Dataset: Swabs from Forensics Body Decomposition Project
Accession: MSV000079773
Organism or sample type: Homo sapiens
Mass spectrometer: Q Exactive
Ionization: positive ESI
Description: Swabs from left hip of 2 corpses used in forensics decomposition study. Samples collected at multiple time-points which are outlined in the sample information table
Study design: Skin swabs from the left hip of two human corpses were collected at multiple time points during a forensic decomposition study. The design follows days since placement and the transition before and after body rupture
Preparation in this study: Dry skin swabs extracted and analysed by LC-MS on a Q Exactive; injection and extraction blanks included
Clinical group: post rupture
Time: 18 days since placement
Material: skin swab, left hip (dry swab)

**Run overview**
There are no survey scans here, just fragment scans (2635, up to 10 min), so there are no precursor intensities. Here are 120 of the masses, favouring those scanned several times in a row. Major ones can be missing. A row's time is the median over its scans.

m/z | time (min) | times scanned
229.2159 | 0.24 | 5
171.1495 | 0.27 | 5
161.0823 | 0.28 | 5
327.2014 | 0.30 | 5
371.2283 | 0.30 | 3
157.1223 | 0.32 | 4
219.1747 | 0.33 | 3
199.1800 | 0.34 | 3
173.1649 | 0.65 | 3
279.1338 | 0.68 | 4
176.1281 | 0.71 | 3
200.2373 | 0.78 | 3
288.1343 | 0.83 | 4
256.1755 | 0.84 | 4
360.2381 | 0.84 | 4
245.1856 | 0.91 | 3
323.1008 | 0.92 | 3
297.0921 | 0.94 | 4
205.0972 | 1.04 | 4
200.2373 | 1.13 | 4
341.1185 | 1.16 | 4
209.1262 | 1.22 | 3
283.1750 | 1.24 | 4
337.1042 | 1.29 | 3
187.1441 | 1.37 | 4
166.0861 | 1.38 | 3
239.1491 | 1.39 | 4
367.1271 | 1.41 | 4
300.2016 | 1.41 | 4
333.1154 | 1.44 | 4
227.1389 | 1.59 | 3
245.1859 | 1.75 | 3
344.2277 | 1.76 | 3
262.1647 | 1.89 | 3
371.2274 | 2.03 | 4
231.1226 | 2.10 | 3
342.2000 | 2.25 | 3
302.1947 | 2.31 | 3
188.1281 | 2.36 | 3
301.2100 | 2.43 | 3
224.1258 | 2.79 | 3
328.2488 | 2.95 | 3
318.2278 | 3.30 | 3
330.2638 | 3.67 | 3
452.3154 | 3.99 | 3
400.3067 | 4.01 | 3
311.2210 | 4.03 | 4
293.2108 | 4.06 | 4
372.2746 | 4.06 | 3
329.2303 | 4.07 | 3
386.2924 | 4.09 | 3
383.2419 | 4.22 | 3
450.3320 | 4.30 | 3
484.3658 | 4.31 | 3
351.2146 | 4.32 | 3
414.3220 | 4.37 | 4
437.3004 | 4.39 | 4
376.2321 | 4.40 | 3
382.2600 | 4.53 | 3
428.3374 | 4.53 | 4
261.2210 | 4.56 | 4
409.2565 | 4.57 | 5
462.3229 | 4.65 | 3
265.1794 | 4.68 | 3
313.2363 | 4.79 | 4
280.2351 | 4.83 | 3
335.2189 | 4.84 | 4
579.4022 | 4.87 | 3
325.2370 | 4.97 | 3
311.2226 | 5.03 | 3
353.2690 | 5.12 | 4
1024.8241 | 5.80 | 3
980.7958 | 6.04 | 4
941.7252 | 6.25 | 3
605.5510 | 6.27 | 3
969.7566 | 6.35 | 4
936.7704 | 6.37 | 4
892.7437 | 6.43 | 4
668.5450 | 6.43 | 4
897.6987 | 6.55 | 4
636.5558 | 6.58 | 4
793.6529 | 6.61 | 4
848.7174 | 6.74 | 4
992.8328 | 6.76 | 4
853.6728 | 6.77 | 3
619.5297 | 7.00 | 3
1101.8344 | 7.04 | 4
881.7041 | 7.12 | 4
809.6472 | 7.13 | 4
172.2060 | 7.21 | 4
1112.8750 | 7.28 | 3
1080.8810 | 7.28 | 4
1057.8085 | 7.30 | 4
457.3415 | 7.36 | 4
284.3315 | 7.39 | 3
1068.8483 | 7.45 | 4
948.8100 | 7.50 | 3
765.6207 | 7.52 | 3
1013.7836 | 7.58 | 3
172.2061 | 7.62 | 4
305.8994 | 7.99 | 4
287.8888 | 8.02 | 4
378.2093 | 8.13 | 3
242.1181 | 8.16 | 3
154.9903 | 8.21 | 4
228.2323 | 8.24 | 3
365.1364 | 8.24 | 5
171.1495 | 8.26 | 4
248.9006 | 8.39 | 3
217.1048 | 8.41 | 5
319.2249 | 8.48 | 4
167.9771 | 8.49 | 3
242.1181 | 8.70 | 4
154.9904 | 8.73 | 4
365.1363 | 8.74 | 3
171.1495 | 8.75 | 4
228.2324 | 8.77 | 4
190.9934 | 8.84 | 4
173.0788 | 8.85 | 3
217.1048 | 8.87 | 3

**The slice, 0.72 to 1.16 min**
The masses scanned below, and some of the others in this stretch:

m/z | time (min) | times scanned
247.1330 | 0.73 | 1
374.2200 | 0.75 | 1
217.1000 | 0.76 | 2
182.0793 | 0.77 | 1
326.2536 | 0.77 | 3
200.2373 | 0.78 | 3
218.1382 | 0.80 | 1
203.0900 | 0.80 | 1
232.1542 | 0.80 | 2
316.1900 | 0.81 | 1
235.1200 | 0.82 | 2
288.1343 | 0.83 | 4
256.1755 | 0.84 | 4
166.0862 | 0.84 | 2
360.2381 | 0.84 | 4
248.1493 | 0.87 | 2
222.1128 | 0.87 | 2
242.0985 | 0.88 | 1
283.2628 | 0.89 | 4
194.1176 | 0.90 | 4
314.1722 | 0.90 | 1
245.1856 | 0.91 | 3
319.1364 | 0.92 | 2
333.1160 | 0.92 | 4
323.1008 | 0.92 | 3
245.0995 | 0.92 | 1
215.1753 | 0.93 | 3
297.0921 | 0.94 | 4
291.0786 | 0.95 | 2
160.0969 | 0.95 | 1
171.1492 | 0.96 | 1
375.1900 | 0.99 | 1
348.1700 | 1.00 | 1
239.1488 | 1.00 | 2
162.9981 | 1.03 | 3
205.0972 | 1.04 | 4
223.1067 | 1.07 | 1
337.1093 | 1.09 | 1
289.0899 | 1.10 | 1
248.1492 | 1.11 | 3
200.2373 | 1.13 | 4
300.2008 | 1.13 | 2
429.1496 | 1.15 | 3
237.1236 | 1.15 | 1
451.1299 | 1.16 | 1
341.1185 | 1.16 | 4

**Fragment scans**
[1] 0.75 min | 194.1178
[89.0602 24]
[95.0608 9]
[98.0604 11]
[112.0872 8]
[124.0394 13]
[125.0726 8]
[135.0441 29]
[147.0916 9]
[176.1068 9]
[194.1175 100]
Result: C11H16NO2+; most likely C11H15NO2 as [M+H]+. No structure assigned. Confidence 0.83.
Assigned peaks:
  98.0604 = C5H8NO+
  124.0394 = C6H6NO2+
  135.0441 = C8H7O2+
  176.1068 = C11H14NO+
  194.1175 = C11H16NO2+ (precursor)

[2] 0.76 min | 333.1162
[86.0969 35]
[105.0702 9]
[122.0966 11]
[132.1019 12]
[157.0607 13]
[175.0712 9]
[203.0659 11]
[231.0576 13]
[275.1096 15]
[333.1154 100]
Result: Small ions: 157.0607 C6H9N2O3+, 132.1019 C6H14NO2+, 122.0966 C8H12N+, 105.0702 C8H9+, 86.0969 C5H12N+. Possible markers: 86.0969 (leucine or isoleucine immonium).

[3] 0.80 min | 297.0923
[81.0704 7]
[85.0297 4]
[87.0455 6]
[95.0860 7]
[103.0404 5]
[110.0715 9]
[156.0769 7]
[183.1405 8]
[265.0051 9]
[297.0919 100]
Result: Small ions: 95.0860 C7H11+, 81.0704 C6H9+.

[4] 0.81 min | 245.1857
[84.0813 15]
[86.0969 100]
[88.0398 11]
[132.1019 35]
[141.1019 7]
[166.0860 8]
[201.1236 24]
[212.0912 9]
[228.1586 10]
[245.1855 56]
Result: C12H25N2O3+; most likely C12H24N2O3 as [M+H]+. No structure assigned. Confidence 0.90. Likely class: Carboxylic acids and derivatives.
Assigned peaks:
  84.0813 = C5H10N+
  86.0969 = C5H12N+
  88.0398 = C3H6NO2+
  132.1019 = C6H14NO2+
  141.1019 = C7H13N2O+
  201.1236 = C9H17N2O3+
  245.1855 = C12H25N2O3+ (precursor)
Ranked candidates for C12H24N2O3 [M+H]+:
  Leucylleucine, CC(C)CC(N)C(=O)NC(CC(C)C)C(=O)O 7%
  H-Leu-Ile-OH, CCC(C)C(NC(=O)C(N)CC(C)C)C(=O)O 6%
  none of these 87%

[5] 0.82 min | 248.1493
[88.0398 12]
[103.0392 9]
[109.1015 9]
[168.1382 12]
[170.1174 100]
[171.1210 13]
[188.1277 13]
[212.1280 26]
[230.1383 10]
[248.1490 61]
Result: C11H22NO5+; most likely C11H21NO5 as [M+H]+. No structure assigned. Confidence 0.98. Likely class: Carboxylic acids and derivatives.
Assigned peaks:
  88.0398 = C3H6NO2+
  103.0392 = C4H7O3+
  109.1015 = C8H13+
  168.1382 = C10H18NO+
  170.1174 = C9H16NO2+
  188.1277 = C9H18NO3+
  212.1280 = C11H18NO3+
  230.1383 = C11H20NO4+
  248.1490 = C11H22NO5+ (precursor)

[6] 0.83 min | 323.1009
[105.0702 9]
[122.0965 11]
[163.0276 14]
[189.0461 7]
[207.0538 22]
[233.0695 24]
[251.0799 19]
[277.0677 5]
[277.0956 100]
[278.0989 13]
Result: Reads as metal adduct ion. Confidence 0.51.

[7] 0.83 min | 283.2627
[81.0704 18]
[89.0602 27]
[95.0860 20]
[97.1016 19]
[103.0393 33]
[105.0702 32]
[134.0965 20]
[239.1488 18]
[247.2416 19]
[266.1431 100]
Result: The ion is C18H35O2+. This scan alone may not settle the call. Much of the strong signal is not assigned to this ion.

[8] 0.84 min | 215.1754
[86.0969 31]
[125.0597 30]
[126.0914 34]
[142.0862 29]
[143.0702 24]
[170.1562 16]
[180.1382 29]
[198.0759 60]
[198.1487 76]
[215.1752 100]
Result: C11H23N2O2+; most likely C11H22N2O2 as [M+H]+. No structure assigned. Confidence 0.81.
Assigned peaks:
  86.0969 = C5H12N+
  126.0914 = C7H12NO+
  142.0862 = C7H12NO2+
  180.1382 = C11H18NO+
  198.1487 = C11H20NO2+
  215.1752 = C11H23N2O2+ (precursor)

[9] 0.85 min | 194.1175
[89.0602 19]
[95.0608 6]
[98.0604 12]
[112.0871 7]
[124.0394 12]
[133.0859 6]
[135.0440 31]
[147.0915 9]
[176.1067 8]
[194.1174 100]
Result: C11H16NO2+; most likely C11H15NO2 as [M+H]+. No structure assigned. Confidence 0.82.
Assigned peaks:
  98.0604 = C5H8NO+
  124.0394 = C6H6NO2+
  135.0440 = C8H7O2+
  176.1067 = C11H14NO+
  194.1174 = C11H16NO2+ (precursor)

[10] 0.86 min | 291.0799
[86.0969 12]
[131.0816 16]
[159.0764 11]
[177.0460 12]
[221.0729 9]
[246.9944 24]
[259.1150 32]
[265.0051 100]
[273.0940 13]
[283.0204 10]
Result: Small ions: 159.0764 C6H11N2O3+, 131.0816 C5H11N2O2+, 86.0969 C5H12N+.

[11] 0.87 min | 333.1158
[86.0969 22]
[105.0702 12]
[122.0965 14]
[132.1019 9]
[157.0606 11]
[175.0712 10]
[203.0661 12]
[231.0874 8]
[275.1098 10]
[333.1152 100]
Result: Small ions: 157.0606 C6H9N2O3+, 122.0965 C8H12N+, 105.0702 C8H9+, 86.0969 C5H12N+. Possible markers: 86.0969 (leucine or isoleucine immonium).

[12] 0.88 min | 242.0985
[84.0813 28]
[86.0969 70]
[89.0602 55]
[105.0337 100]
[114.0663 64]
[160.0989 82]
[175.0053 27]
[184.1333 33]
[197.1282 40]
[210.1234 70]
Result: Small ions: 89.0602 C4H9O2+, 86.0969 C5H12N+, 84.0813 C5H10N+. Possible markers: 89.0602 (polyethylene glycol unit), 86.0969 (leucine or isoleucine immonium), 84.0813 (lysine or pipecolate immonium).

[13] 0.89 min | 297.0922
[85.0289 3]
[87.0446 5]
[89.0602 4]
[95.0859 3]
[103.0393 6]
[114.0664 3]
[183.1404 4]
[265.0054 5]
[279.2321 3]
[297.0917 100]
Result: Small ions: 114.0664 C4H8N3O+, 103.0393 C4H7O3+, 95.0859 C7H11+, 89.0602 C4H9O2+, 87.0446 C4H7O2+, 85.0289 C4H5O2+. Possible markers: 89.0602 (polyethylene glycol unit).

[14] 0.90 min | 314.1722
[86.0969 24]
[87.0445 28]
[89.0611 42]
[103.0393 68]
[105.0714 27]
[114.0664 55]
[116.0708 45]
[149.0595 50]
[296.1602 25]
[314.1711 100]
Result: Small ions: 116.0708 C5H10NO2+, 114.0664 C4H8N3O+, 103.0393 C4H7O3+, 87.0445 C4H7O2+, 86.0969 C5H12N+. Possible markers: 86.0969 (leucine or isoleucine immonium).

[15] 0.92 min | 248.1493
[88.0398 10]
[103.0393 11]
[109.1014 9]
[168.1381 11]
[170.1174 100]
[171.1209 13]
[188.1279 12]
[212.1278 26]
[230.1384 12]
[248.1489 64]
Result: C11H22NO5+; most likely C11H21NO5 as [M+H]+. No structure assigned. Confidence 0.99. Likely class: Carboxylic acids and derivatives.
Assigned peaks:
  88.0398 = C3H6NO2+
  103.0393 = C4H7O3+
  109.1014 = C8H13+
  168.1381 = C10H18NO+
  170.1174 = C9H16NO2+
  188.1279 = C9H18NO3+
  212.1278 = C11H18NO3+
  230.1384 = C11H20NO4+
  248.1489 = C11H22NO5+ (precursor)

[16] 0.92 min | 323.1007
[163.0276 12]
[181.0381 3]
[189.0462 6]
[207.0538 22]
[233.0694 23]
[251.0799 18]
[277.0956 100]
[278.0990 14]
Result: Reads as metal adduct ion. Confidence 0.51.

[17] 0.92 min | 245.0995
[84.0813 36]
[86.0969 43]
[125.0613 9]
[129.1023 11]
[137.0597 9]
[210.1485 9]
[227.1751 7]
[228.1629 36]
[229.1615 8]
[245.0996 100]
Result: Small ions: 129.1023 C6H13N2O+, 86.0969 C5H12N+, 84.0813 C5H10N+. Possible markers: 86.0969 (leucine or isoleucine immonium), 84.0813 (lysine or pipecolate immonium).

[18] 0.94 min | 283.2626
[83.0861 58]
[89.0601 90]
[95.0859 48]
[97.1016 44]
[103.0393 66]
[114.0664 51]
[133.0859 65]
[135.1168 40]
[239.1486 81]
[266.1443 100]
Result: Small ions: 97.1016 C7H13+, 95.0859 C7H11+, 89.0601 C4H9O2+, 83.0861 C6H11+. Possible markers: 89.0601 (polyethylene glycol unit).

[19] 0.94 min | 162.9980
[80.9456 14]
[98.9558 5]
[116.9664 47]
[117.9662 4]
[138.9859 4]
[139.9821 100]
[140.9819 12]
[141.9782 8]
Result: Reads as inorganic or metal-containing ion. Confidence 0.80.

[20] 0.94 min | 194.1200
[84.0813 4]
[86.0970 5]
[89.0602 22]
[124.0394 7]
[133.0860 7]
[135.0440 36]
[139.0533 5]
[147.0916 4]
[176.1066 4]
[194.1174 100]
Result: C11H16NO2+; most likely C11H15NO2 as [M+H]+. No structure assigned. Confidence 0.84.
Assigned peaks:
  84.0813 = C5H10N+
  86.0970 = C5H12N+
  124.0394 = C6H6NO2+
  135.0440 = C8H7O2+
  176.1066 = C11H14NO+
  194.1174 = C11H16NO2+ (precursor)

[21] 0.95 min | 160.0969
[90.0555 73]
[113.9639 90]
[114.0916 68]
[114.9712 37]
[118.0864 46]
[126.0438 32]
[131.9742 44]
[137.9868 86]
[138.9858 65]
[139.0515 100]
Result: Tentative composition C7H14NO3+. Much of the strong signal is not assigned to this ion.

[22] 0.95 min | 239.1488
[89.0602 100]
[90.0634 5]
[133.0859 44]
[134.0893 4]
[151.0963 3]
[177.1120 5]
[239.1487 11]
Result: The ion is C10H23O6+. Confidence 1.00. Likely class: Organooxygen compounds.
Assigned peaks:
  89.0602 = C4H9O2+
  133.0859 = C6H13O3+
  177.1120 = C8H17O4+
  239.1487 = C10H23O6+ (precursor)

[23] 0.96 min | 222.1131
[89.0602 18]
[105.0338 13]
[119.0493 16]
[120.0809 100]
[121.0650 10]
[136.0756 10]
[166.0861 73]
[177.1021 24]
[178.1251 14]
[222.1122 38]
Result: C12H16NO3+; most likely C12H15NO3 as [M+H]+. No structure assigned. Confidence 0.94.
Assigned peaks:
  105.0338 = C7H5O+
  119.0493 = C8H7O+
  120.0809 = C8H10N+
  121.0650 = C8H9O+
  136.0756 = C8H10NO+
  166.0861 = C9H12NO2+
  222.1122 = C12H16NO3+ (precursor)
Ranked candidates for C12H15NO3 [M+H]+:
  3-phenyl-2-(propanoylamino)propanoic acid, CCC(=O)NC(Cc1ccccc1)C(=O)O 46%
  none of these 54%

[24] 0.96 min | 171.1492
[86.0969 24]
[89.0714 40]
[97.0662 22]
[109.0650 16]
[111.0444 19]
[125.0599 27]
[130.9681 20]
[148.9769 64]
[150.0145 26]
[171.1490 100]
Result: Tentative composition C9H19N2O+. This ion alone may not settle the call.

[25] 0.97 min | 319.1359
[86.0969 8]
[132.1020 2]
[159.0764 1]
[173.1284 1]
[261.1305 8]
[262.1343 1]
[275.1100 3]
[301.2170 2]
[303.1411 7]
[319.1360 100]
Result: Small ions: 159.0764 C6H11N2O3+, 132.1020 C6H14NO2+, 86.0969 C5H12N+. Possible markers: 86.0969 (leucine or isoleucine immonium). Tentative formulas, best first: C10H19N6O6+, score 0.13.

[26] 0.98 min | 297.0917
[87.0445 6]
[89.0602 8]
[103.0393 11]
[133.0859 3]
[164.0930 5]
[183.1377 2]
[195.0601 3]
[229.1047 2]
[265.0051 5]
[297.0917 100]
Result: Small ions: 103.0393 C4H7O3+, 89.0602 C4H9O2+, 87.0445 C4H7O2+. Possible markers: 89.0602 (polyethylene glycol unit).

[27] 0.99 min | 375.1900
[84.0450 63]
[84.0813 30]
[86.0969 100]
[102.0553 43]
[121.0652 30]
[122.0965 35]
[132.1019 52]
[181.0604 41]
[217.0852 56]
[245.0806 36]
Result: Small ions: 122.0965 C8H12N+, 121.0652 C8H9O+, 102.0553 C4H8NO2+, 86.0969 C5H12N+, 84.0813 C5H10N+, 84.0450 C4H6NO+. Possible markers: 86.0969 (leucine or isoleucine immonium), 84.0813 (lysine or pipecolate immonium), 84.0450 (glutamate or glutamine fragment).

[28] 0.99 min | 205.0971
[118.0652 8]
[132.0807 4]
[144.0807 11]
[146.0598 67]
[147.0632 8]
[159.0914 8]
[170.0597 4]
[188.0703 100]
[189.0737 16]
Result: Tryptophan, C11H12N2O2, [M+H]+, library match (level 2). SMILES NC(Cc1c[nH]c2ccccc12)C(=O)O Could also be O=C(O)CNCc1c[nH]c2ccccc12.
Assigned peaks:
  118.0652 = C8H8N+
  132.0807 = C9H10N+
  144.0807 = C10H10N+
  146.0598 = C9H8NO+
  159.0914 = C10H11N2+
  170.0597 = C11H8NO+
  188.0703 = C11H10NO2+

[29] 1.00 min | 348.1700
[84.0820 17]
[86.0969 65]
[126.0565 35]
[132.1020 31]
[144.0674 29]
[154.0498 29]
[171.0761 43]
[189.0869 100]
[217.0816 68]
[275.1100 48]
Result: Small ions: 171.0761 C7H11N2O3+, 132.1020 C6H14NO2+, 86.0969 C5H12N+. Possible markers: 86.0969 (leucine or isoleucine immonium).

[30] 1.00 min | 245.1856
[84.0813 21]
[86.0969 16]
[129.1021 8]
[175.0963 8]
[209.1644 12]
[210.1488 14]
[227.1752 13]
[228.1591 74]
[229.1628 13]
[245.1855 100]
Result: C12H25N2O3+; most likely C12H24N2O3 as [M+H]+. No structure assigned. Confidence 0.94.
Assigned peaks:
  84.0813 = C5H10N+
  86.0969 = C5H12N+
  129.1021 = C6H13N2O+
  209.1644 = C12H21N2O+
  210.1488 = C12H20NO2+
  227.1752 = C12H23N2O2+
  228.1591 = C12H22NO3+
  245.1855 = C12H25N2O3+ (precursor)
Ranked candidates for C12H24N2O3 [M+H]+:
  NCCCCNC(=O)CCCCCCC(=O)O (in silico) 15%
  N-(6-aminohexanoyl)-6-aminohexanoic acid, NCCCCCC(=O)NCCCCCC(=O)O 4%
  none of these 81%

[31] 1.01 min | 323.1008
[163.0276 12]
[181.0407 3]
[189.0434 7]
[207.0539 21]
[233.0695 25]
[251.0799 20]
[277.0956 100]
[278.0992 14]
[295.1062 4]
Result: Reads as metal adduct ion. Confidence 0.51.

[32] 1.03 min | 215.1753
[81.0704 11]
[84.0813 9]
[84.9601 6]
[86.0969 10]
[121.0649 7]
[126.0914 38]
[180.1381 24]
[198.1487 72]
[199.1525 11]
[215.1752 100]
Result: C11H23N2O2+; most likely C11H22N2O2 as [M+H]+. No structure assigned. Confidence 0.81.
Assigned peaks:
  81.0704 = C6H9+
  84.0813 = C5H10N+
  86.0969 = C5H12N+
  126.0914 = C7H12NO+
  180.1381 = C11H18NO+
  198.1487 = C11H20NO2+
  215.1752 = C11H23N2O2+ (precursor)

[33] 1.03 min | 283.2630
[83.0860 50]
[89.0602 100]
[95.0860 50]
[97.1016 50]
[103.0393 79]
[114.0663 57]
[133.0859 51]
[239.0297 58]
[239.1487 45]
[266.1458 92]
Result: Small ions: 97.1016 C7H13+, 95.0860 C7H11+, 89.0602 C4H9O2+, 83.0860 C6H11+. Possible markers: 89.0602 (polyethylene glycol unit).

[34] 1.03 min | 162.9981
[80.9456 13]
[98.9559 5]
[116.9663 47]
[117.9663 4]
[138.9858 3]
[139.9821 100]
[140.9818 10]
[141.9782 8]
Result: Reads as inorganic or metal-containing ion. Confidence 0.80.

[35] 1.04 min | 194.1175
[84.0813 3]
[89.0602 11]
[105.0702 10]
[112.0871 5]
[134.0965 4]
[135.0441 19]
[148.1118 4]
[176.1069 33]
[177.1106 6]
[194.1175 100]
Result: C11H16NO2+; most likely C11H15NO2 as [M+H]+. No structure assigned. Confidence 0.84.
Assigned peaks:
  84.0813 = C5H10N+
  105.0702 = C8H9+
  134.0965 = C9H12N+
  135.0441 = C8H7O2+
  148.1118 = C10H14N+
  176.1069 = C11H14NO+
  194.1175 = C11H16NO2+ (precursor)
Ranked candidates for C11H15NO2 [M+H]+:
  6-pyridin-3-ylhexanoic acid, O=C(O)CCCCCc1cccnc1 21%
  none of these 79%

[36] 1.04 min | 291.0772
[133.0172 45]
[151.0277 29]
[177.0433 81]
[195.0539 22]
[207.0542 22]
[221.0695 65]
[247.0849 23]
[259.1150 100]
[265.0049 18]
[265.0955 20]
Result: Not annotated.

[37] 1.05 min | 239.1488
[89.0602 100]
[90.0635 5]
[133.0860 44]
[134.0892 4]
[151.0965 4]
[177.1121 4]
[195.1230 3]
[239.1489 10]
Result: [M+H]+ of C10H22O6; probably pentaethylene glycol, OCCOCCOCCOCCOCCO or a near isomer. Confidence 0.81. Likely class: Organooxygen compounds.
Assigned peaks:
  89.0602 = C4H9O2+
  133.0860 = C6H13O3+
  151.0965 = C6H15O4+
  177.1121 = C8H17O4+
  239.1489 = C10H23O6+ (precursor)
Ranked candidates for C10H22O6 [M+H]+:
  pentaethylene glycol, OCCOCCOCCOCCOCCO 42%
  none of these 58%

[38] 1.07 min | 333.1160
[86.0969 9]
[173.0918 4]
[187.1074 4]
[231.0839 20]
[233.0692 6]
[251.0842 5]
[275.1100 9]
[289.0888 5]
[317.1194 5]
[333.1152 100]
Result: Reads as metal adduct ion. Confidence 0.55.

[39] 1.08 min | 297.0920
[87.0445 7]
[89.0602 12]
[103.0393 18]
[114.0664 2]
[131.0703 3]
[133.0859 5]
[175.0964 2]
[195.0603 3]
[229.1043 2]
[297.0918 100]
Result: Small ions: 131.0703 C6H11O3+, 114.0664 C4H8N3O+, 103.0393 C4H7O3+, 89.0602 C4H9O2+, 87.0445 C4H7O2+. Possible markers: 89.0602 (polyethylene glycol unit). Tentative formulas, best first: C11H22O5PS+, score 0.42; C9H17N2O9+, score 0.18.

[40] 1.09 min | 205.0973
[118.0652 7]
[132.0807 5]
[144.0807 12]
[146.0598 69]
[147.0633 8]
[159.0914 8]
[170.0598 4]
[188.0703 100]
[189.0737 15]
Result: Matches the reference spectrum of Tryptophan. Formula C11H12N2O2, ion [M+H]+, structure NC(Cc1c[nH]c2ccccc12)C(=O)O. The isomer O=C(O)CNCc1c[nH]c2ccccc12 fits about as well. (Indoles and derivatives).
Assigned peaks:
  118.0652 = C8H8N+
  132.0807 = C9H10N+
  144.0807 = C10H10N+
  146.0598 = C9H8NO+
  159.0914 = C10H11N2+
  170.0598 = C11H8NO+
  188.0703 = C11H10NO2+

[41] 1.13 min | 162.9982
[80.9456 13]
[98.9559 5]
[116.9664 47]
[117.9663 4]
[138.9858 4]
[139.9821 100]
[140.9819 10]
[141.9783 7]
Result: Reads as inorganic or metal-containing ion. Confidence 0.80.

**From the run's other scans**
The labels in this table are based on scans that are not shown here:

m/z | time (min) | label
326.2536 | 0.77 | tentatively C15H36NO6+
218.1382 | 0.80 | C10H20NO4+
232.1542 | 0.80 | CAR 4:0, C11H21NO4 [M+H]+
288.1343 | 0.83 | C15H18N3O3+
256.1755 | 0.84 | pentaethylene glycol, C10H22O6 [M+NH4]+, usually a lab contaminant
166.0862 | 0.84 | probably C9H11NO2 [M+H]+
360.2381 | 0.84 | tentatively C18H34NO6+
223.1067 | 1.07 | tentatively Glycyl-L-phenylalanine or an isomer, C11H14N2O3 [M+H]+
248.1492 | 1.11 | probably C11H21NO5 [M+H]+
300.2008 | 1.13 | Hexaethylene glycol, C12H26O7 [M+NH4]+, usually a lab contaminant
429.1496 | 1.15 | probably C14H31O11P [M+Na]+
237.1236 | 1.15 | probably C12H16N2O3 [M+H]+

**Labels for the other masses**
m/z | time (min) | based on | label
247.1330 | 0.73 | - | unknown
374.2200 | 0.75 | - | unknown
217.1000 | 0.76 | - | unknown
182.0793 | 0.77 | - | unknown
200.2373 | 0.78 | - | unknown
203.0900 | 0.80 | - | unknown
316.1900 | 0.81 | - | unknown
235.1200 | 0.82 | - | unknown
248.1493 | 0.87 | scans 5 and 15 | probably C11H21NO5 [M+H]+
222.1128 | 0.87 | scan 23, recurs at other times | probably C12H15NO3 [M+H]+ (perhaps background, or a peak's tail)
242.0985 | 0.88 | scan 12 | unknown
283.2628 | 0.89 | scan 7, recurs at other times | probably C18H35O2+ (the spectrum may be mixed) (perhaps background, or a peak's tail)
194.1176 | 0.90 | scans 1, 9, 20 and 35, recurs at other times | probably C11H15NO2 [M+H]+ (perhaps background, or a peak's tail)
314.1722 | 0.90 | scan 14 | unknown
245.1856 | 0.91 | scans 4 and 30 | probably C12H24N2O3 [M+H]+
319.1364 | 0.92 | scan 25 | unknown
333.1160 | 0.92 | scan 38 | probably a metal adduct ion
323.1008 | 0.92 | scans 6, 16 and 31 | probably a metal adduct ion
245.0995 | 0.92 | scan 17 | unknown
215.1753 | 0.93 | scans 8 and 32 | probably C11H22N2O2 [M+H]+
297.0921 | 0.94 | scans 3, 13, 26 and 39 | unknown
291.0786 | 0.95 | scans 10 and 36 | unknown
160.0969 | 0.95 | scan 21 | tentatively C7H14NO3+ (the spectrum may be mixed)
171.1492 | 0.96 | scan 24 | tentatively C9H19N2O+
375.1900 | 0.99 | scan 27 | unknown
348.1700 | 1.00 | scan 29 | unknown
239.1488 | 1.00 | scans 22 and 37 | likely pentaethylene glycol or an isomer, C10H22O6 [M+H]+, usually a lab contaminant
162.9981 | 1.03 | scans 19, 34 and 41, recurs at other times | probably an inorganic or metal-containing ion (perhaps background, or a peak's tail)
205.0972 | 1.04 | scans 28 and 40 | putatively Tryptophan or an isomer, C11H12N2O2 [M+H]+
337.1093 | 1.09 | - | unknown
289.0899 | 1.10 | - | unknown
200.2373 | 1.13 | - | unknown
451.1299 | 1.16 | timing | probably [M+2Na-H]+ of the molecule that gives 429.1496 (C14H31O11P)
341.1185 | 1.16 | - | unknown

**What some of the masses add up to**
- At 1.15 min, 2 masses probably come from one molecule, C14H31O11P: 429.1496 [M+Na]+ and 451.1299 [M+2Na-H]+.